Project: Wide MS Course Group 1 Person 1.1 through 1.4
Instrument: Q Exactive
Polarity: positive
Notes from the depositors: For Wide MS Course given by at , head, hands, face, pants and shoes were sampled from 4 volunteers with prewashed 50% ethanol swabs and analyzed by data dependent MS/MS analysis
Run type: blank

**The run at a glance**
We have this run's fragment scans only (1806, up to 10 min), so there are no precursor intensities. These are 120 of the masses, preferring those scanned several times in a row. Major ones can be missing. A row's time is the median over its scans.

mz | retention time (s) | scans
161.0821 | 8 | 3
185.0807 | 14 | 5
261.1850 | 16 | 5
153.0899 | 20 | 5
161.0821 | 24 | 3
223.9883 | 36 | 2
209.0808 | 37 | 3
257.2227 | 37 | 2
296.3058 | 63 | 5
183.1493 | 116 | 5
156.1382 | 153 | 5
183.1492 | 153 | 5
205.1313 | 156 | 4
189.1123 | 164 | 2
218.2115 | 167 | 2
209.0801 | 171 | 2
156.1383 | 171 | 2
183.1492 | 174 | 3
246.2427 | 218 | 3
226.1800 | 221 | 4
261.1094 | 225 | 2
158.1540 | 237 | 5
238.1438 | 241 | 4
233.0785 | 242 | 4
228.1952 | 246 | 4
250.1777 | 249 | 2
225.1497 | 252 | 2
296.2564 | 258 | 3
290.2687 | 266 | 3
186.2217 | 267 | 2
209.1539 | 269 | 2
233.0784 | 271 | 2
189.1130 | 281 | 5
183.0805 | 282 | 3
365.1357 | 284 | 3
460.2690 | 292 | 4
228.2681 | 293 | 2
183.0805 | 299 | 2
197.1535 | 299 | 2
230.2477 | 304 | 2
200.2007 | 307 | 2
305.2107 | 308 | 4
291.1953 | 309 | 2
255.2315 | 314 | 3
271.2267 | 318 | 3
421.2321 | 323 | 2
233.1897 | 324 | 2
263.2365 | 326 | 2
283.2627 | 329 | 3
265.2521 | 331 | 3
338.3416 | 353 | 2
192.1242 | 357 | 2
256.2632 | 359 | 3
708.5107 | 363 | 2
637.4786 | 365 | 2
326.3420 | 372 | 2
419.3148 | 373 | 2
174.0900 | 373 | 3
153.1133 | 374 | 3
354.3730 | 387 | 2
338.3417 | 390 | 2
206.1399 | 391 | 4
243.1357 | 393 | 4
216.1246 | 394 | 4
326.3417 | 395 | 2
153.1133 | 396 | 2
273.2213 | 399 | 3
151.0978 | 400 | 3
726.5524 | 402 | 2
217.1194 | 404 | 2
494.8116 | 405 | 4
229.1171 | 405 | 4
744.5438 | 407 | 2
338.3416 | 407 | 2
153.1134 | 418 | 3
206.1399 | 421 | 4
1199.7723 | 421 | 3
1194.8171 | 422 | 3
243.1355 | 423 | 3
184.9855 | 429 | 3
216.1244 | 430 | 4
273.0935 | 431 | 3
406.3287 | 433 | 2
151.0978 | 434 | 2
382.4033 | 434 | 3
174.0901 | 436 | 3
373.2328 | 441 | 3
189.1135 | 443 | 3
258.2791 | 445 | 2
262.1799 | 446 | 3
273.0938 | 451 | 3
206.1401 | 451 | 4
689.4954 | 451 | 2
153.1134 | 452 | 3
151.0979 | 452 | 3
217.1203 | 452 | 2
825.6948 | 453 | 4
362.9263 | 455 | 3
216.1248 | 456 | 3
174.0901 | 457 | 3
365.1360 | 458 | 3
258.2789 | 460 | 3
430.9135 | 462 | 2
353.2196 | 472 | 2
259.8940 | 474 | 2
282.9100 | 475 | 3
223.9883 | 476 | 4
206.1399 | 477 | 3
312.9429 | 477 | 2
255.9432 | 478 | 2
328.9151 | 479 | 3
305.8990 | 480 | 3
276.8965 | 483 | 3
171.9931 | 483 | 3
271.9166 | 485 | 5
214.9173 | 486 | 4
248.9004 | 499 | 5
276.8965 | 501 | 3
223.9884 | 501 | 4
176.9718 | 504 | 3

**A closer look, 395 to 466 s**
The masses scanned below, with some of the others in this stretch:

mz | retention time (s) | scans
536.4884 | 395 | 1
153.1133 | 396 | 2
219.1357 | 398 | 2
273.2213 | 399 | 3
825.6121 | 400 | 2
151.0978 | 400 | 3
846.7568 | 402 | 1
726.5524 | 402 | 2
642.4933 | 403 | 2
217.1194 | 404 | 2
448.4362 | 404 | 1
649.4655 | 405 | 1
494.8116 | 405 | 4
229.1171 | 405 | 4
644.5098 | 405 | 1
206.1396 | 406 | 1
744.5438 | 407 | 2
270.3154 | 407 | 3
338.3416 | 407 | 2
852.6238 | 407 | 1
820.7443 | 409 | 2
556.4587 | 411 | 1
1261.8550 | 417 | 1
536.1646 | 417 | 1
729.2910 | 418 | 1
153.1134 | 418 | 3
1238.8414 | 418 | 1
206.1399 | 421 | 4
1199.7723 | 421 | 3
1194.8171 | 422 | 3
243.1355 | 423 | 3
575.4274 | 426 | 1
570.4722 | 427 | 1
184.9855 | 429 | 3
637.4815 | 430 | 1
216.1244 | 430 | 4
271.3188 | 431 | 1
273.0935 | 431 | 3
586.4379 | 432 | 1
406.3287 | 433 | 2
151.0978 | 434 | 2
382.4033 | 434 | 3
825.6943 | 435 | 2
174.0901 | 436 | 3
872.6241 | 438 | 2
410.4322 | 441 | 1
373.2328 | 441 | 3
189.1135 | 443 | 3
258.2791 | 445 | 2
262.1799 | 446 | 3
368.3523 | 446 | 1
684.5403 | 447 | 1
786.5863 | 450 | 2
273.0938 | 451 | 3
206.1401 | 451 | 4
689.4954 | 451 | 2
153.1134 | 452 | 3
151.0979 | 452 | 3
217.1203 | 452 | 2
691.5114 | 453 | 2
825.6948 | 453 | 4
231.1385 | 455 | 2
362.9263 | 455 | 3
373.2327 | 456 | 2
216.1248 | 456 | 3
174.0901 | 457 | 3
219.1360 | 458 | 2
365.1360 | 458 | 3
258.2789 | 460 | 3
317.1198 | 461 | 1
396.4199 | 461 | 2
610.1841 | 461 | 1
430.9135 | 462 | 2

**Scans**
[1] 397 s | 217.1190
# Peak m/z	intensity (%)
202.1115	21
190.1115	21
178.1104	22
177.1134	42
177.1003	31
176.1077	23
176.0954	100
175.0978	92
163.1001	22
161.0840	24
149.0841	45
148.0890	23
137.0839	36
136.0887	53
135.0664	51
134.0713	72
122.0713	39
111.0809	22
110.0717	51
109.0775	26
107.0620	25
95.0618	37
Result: Low-mass fragments fit 134.0713 C7H8N3+, 122.0713 C6H8N3+, 111.0809 C7H11O+, 110.0717 C5H8N3+. Possible markers: 110.0717 (histidine immonium).

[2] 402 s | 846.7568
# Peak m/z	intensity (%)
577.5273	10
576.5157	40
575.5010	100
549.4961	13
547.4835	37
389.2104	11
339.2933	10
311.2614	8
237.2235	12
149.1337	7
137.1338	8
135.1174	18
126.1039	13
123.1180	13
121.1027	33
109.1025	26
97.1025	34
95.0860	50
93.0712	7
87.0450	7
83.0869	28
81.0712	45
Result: Low-mass fragments fit 135.1174 C10H15+, 95.0860 C7H11+.

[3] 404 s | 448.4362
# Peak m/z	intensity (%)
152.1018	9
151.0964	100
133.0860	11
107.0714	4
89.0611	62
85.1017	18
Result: Low-mass fragments fit 133.0860 C6H13O3+, 85.1017 C6H13+.

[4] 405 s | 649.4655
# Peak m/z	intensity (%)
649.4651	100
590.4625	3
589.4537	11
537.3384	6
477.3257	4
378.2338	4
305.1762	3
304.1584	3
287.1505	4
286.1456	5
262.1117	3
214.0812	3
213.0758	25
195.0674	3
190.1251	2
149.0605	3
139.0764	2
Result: Tentative composition C36H66NaO8+. This ion alone may not settle the call.

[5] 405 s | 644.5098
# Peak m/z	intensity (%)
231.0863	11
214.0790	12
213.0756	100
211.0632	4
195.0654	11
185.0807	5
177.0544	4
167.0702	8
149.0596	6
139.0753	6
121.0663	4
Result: Likely formula C36H66O8 ([M+NH4]+, ion C36H70NO8+). Confidence 0.78.
Fragment ions: 139.0753 C8H11O2+ | 149.0596 C9H9O2+ | 167.0702 C9H11O3+ | 177.0544 C10H9O3+ | 185.0807 C9H13O4+ | 195.0654 C10H11O4+ | 213.0756 C10H13O5+ | 231.0863 C10H15O6+

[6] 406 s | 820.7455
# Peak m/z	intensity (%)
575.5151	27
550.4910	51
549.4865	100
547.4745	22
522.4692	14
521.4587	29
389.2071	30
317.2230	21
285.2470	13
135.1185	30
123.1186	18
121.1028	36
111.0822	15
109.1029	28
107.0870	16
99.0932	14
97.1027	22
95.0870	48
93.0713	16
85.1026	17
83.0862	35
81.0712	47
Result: Low-mass fragments fit 83.0862 C6H11+.

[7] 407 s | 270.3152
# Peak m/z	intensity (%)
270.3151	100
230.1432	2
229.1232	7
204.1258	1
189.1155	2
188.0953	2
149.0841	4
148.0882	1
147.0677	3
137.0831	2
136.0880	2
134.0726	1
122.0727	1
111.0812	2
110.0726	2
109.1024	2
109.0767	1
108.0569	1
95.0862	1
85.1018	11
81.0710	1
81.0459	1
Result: The ion is C18H40N+.

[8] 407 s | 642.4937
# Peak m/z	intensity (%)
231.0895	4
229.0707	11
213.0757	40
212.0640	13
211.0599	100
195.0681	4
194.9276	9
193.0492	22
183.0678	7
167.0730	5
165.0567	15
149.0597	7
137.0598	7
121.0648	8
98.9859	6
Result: Tentatively 4,6-bis(tridecoxycarbonyl)cyclohexane-1,3-dicarboxylic acid, CCCCCCCCCCCCCOC(=O)C1CC(C(=O)OCCCCCCCCCCCCC)C(C(=O)O)CC1C(=O)O or a related isomer (C36H64O8, [M+NH4]+). Confidence 0.50. Class: Carboxylic acids and derivatives.
Fragment ions: 121.0648 C8H9O+ | 137.0598 C8H9O2+ | 149.0597 C9H9O2+ | 165.0567 C12H7N+• | 193.0492 C10H9O4+ | 211.0599 C10H11O5+ | 213.0757 C10H13O5+ | 229.0707 C10H13O6+

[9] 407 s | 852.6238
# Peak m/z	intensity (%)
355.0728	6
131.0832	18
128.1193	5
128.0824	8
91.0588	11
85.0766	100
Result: Low-mass fragments fit 128.0824 C5H10N3O+, 85.0766 C4H9N2+.

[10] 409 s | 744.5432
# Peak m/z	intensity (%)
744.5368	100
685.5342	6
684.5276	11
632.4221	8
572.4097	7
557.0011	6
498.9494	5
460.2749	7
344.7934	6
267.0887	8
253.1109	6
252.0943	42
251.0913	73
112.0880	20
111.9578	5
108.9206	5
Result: Ranked ion formulas (unconfirmed): C41H80NO6P2+, score 0.17.

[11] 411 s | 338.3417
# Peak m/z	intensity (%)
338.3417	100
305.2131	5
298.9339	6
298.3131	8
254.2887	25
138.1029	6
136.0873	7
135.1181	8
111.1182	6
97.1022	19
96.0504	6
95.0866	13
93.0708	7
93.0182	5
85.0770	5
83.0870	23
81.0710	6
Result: The ion is C22H44NO+. A better scan would help confirm this.

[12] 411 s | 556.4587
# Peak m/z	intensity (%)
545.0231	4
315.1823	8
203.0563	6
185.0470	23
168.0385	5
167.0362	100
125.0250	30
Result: Tentative composition C32H62NO6+.

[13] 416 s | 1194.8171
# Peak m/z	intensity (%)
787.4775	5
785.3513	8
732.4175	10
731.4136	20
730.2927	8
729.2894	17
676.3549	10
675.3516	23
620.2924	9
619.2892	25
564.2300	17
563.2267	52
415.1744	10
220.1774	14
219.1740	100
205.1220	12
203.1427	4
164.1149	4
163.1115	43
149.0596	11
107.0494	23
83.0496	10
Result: [M+NH4]+ of C73H108O12, probably Antioxidant 1010, CC(C)(C)c1cc(CCC(=O)OCC(COC(=O)CCc2cc(C(C)(C)C)c(O)c(C(C)(C)C)c2)(COC(=O)CCc2cc(C(C)(C)C)c(O)c(C(C)(C)C)c2)COC(=O)CCc2cc(C(C)(C)C)c(O)c(C(C)(C)C)c2)cc(C(C)(C)C)c1O. Confidence 0.84.
Ranked candidates for C73H108O12 [M+NH4]+: Antioxidant 1010, CC(C)(C)c1cc(CCC(=O)OCC(COC(=O)CCc2cc(C(C)(C)C)c(O)c(C(C)(C)C)c2)(COC(=O)CCc2cc(C(C)(C)C)c(O)c(C(C)(C)C)c2)COC(=O)CCc2cc(C(C)(C)C)c(O)c(C(C)(C)C)c2)cc(C(C)(C)C)c1O (0.84) | something else (0.16)
Fragment ions: 83.0496 C5H7O+ | 107.0494 C7H7O+ hydroxybenzyl | 149.0596 C9H9O2+ | 163.1115 C11H15O+ | 203.1427 C14H19O+ | 205.1220 C13H17O2+ | 219.1740 C15H23O+ (*Cc1cc(C(C)(C)C)c(O)c(C(C)(C)C)c1) | 415.1744 C23H27O7+ | 675.3516 C40H51O9+ | 729.2894 C41H45O12+ | 787.4775 C48H67O9+

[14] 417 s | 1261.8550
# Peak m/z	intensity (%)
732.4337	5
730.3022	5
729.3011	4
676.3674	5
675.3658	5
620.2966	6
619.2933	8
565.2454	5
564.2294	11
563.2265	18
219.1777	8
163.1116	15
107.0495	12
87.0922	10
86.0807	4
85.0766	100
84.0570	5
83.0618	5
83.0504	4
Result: Low-mass fragments fit 107.0495 C7H7O+, 87.0922 C4H11N2+, 85.0766 C4H9N2+.

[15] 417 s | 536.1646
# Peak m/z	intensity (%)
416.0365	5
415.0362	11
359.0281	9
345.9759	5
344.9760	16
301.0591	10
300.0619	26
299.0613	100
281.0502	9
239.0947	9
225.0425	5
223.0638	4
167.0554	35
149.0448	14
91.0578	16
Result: Reads as siloxane background ion. Confidence 0.95.

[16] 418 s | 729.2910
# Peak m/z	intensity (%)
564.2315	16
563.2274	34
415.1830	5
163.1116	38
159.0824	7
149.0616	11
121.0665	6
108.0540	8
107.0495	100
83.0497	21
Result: [M+H]+ of C41H44O12; best candidate, uncertain: O=C(CCc1ccc(O)cc1)OCC(COC(=O)CCc1ccc(O)cc1)(COC(=O)CCc1ccc(O)cc1)COC(=O)CCc1ccc(O)cc1. Confidence 0.65.
Ranked candidates for C41H44O12 [M+H]+: O=C(CCc1ccc(O)cc1)OCC(COC(=O)CCc1ccc(O)cc1)(COC(=O)CCc1ccc(O)cc1)COC(=O)CCc1ccc(O)cc1 (0.65) | something else (0.35)
Fragment ions: 83.0497 C5H7O+ | 107.0495 C7H7O+ | 163.1116 C11H15O+ | 415.1830 C16H31O12+ | 563.2274 C32H35O9+

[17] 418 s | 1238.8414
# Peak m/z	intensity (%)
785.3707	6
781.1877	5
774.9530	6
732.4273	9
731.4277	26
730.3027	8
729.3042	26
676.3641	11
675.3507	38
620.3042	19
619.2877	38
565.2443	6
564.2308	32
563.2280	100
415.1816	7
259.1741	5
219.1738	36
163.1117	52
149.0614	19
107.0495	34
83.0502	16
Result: Tentative composition C63H113N11NaO12+. Much of the strong signal is not assigned to this ion.

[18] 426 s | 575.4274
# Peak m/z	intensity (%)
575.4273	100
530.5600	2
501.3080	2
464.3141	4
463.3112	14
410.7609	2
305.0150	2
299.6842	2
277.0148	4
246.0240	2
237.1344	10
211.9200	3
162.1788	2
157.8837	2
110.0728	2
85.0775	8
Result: The ion is C33H60NaO6+. This ion alone may not settle the call.

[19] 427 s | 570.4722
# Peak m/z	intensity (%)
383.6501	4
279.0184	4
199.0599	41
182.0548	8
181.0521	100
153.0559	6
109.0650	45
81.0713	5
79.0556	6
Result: Likely formula C33H60O6 ([M+NH4]+, ion C33H64NO6+).

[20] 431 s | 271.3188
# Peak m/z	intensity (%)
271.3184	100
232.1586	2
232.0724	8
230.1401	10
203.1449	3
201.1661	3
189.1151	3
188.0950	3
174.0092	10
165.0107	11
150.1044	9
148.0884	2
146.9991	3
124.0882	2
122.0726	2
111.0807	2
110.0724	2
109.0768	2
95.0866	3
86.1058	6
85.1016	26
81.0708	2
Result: No confident match or formula.

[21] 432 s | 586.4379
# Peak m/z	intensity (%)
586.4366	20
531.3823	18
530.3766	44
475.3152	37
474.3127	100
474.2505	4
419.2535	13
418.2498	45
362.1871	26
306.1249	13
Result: Likely formula C36H60NO3P ([M+H]+, ion C36H61NO3P+). Confidence 0.83.
Ranked candidates for C36H60NO3P [M+H]+: CCCCN(CCCC)P(=O)(Oc1ccc(C(C)(C)C)cc1C(C)(C)C)Oc1ccc(C(C)(C)C)cc1C(C)(C)C (in silico) (0.11) | CC(C)(C)c1cc(C(C)(C)C)c(OP(N)(=O)Oc2c(C(C)(C)C)cc(C(C)(C)C)cc2C(C)(C)C)c(C(C)(C)C)c1 (in silico) (0.03) | something else (0.86)
Fragment ions: 306.1249 C16H21NO3P+ | 418.2498 C24H37NO3P+ | 474.3127 C28H45NO3P+ | 530.3766 C32H53NO3P+ | 586.4366 C36H61NO3P+ (precursor)

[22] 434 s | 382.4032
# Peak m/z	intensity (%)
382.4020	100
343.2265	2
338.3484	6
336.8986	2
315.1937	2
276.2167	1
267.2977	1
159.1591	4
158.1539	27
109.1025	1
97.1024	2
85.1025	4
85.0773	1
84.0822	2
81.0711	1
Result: Ranked ion formulas (unconfirmed): C25H52NO+, score 0.13.

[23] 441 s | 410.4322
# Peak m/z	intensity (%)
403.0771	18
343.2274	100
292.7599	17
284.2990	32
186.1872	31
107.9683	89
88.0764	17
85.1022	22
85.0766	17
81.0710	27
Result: Low-mass fragments fit 88.0764 C4H10NO+, 85.0766 C4H9N2+.

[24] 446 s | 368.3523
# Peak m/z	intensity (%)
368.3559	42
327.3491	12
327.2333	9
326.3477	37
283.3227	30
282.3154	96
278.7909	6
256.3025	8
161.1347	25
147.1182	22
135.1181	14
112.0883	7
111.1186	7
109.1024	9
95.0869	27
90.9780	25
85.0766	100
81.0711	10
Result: Tentative composition C23H46NO2+. This ion alone may not settle the call.

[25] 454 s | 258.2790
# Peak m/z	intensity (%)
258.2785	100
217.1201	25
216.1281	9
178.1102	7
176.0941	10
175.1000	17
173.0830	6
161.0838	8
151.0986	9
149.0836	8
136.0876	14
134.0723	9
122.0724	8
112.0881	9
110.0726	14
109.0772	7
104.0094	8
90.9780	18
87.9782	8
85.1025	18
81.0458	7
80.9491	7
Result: Tentative composition C16H36NO+. The call may need more than this one scan.

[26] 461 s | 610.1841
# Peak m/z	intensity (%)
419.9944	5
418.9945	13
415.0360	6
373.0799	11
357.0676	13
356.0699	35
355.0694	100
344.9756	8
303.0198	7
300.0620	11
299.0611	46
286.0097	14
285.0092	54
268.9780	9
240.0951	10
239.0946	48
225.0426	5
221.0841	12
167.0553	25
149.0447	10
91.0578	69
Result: Reads as siloxane background ion. Confidence 0.95.

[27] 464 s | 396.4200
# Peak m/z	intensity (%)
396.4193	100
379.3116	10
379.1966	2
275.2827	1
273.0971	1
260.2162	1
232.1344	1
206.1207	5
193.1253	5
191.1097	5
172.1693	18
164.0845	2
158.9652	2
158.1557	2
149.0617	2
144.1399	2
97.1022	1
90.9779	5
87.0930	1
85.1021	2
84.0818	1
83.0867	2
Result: Tentatively N-hexadecyldecanamide, CCCCCCCCCCCCCCCCNC(=O)CCCCCCCCC or a related isomer (C26H53NO, [M+H]+).

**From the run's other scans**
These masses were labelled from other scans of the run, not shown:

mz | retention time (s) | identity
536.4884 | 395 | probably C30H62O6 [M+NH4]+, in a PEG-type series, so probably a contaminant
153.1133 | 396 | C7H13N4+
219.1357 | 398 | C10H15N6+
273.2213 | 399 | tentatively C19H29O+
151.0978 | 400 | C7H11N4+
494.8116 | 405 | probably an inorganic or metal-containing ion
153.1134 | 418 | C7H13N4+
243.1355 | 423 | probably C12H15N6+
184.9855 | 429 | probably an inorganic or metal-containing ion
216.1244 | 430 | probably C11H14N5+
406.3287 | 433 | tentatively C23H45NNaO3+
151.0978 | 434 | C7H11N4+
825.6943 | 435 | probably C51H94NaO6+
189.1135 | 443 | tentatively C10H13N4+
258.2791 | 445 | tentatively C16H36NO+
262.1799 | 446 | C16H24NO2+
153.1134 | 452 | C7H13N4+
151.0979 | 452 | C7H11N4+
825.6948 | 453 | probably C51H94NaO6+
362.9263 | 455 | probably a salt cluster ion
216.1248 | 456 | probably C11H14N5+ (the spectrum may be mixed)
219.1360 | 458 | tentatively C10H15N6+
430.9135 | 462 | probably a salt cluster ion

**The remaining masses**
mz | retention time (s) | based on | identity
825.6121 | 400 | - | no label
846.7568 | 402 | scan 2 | no label
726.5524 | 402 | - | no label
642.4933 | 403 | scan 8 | tentatively 4,6-bis(tridecoxycarbonyl)cyclohexane-1,3-dicarboxylic acid or an isomer, C36H64O8 [M+NH4]+, usually a lab contaminant
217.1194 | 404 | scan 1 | no label
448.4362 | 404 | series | likely an ethoxylated polymer, one of a series 44.026 Da apart in neutral mass
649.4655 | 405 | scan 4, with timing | probably [M+Na]+ of the molecule that gives 644.5098 (C36H66O8)
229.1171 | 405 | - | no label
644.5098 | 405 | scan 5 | probably C36H66O8 [M+NH4]+
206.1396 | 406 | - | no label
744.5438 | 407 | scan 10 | no label
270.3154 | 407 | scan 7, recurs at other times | probably C18H40N+ (perhaps background, or a peak's tail)
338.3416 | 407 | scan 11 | probably C22H44NO+
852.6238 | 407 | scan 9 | no label
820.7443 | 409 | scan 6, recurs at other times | no label (perhaps background, or a peak's tail)
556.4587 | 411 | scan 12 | tentatively C32H62NO6+
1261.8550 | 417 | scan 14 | no label
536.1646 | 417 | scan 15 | probably a siloxane background ion
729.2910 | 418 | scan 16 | tentatively O=C(CCc1ccc(O)cc1)OCC(COC(=O)CCc1ccc(O)cc1)(COC(=O)CCc1ccc(O)cc1)COC(=O)CCc1ccc(O)cc1, C41H44O12 [M+H]+, usually a lab contaminant
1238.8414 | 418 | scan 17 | tentatively C63H113N11NaO12+ (the spectrum may be mixed)
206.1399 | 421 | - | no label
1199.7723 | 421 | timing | probably [M+Na]+ of the molecule that gives 1194.8171 (likely Antioxidant 1010), usually a lab contaminant
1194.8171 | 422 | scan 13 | likely Antioxidant 1010, C73H108O12 [M+NH4]+, usually a lab contaminant
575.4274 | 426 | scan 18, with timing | probably [M+Na]+ of the molecule that gives 570.4722 (C33H60O6)
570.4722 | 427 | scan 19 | probably C33H60O6 [M+NH4]+
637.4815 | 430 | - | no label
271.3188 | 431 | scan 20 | no label
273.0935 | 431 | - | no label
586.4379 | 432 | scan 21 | probably C36H60NO3P [M+H]+
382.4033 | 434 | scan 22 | no label
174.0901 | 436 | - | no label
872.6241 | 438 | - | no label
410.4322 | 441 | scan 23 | no label
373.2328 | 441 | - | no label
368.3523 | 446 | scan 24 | tentatively C23H46NO2+
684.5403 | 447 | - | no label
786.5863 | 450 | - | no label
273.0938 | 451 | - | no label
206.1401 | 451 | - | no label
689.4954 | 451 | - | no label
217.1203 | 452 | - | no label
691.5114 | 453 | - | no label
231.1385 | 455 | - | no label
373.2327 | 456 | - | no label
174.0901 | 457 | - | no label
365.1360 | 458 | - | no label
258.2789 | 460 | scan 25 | tentatively C16H36NO+
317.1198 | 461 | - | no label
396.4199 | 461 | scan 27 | tentatively N-hexadecyldecanamide or an isomer, C26H53NO [M+H]+
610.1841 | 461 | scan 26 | probably a siloxane background ion

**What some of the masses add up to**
- At 405 s, 2 masses probably come from one molecule, C36H66O8: 644.5098 [M+NH4]+ and 649.4655 [M+Na]+.
- At 422 s, 2 masses probably come from one molecule, likely Antioxidant 1010 (C73H108O12), usually a lab contaminant: 1194.8171 [M+NH4]+ and 1199.7723 [M+Na]+.
- At 427 s, 2 masses probably come from one molecule, C33H60O6: 570.4722 [M+NH4]+ and 575.4274 [M+Na]+.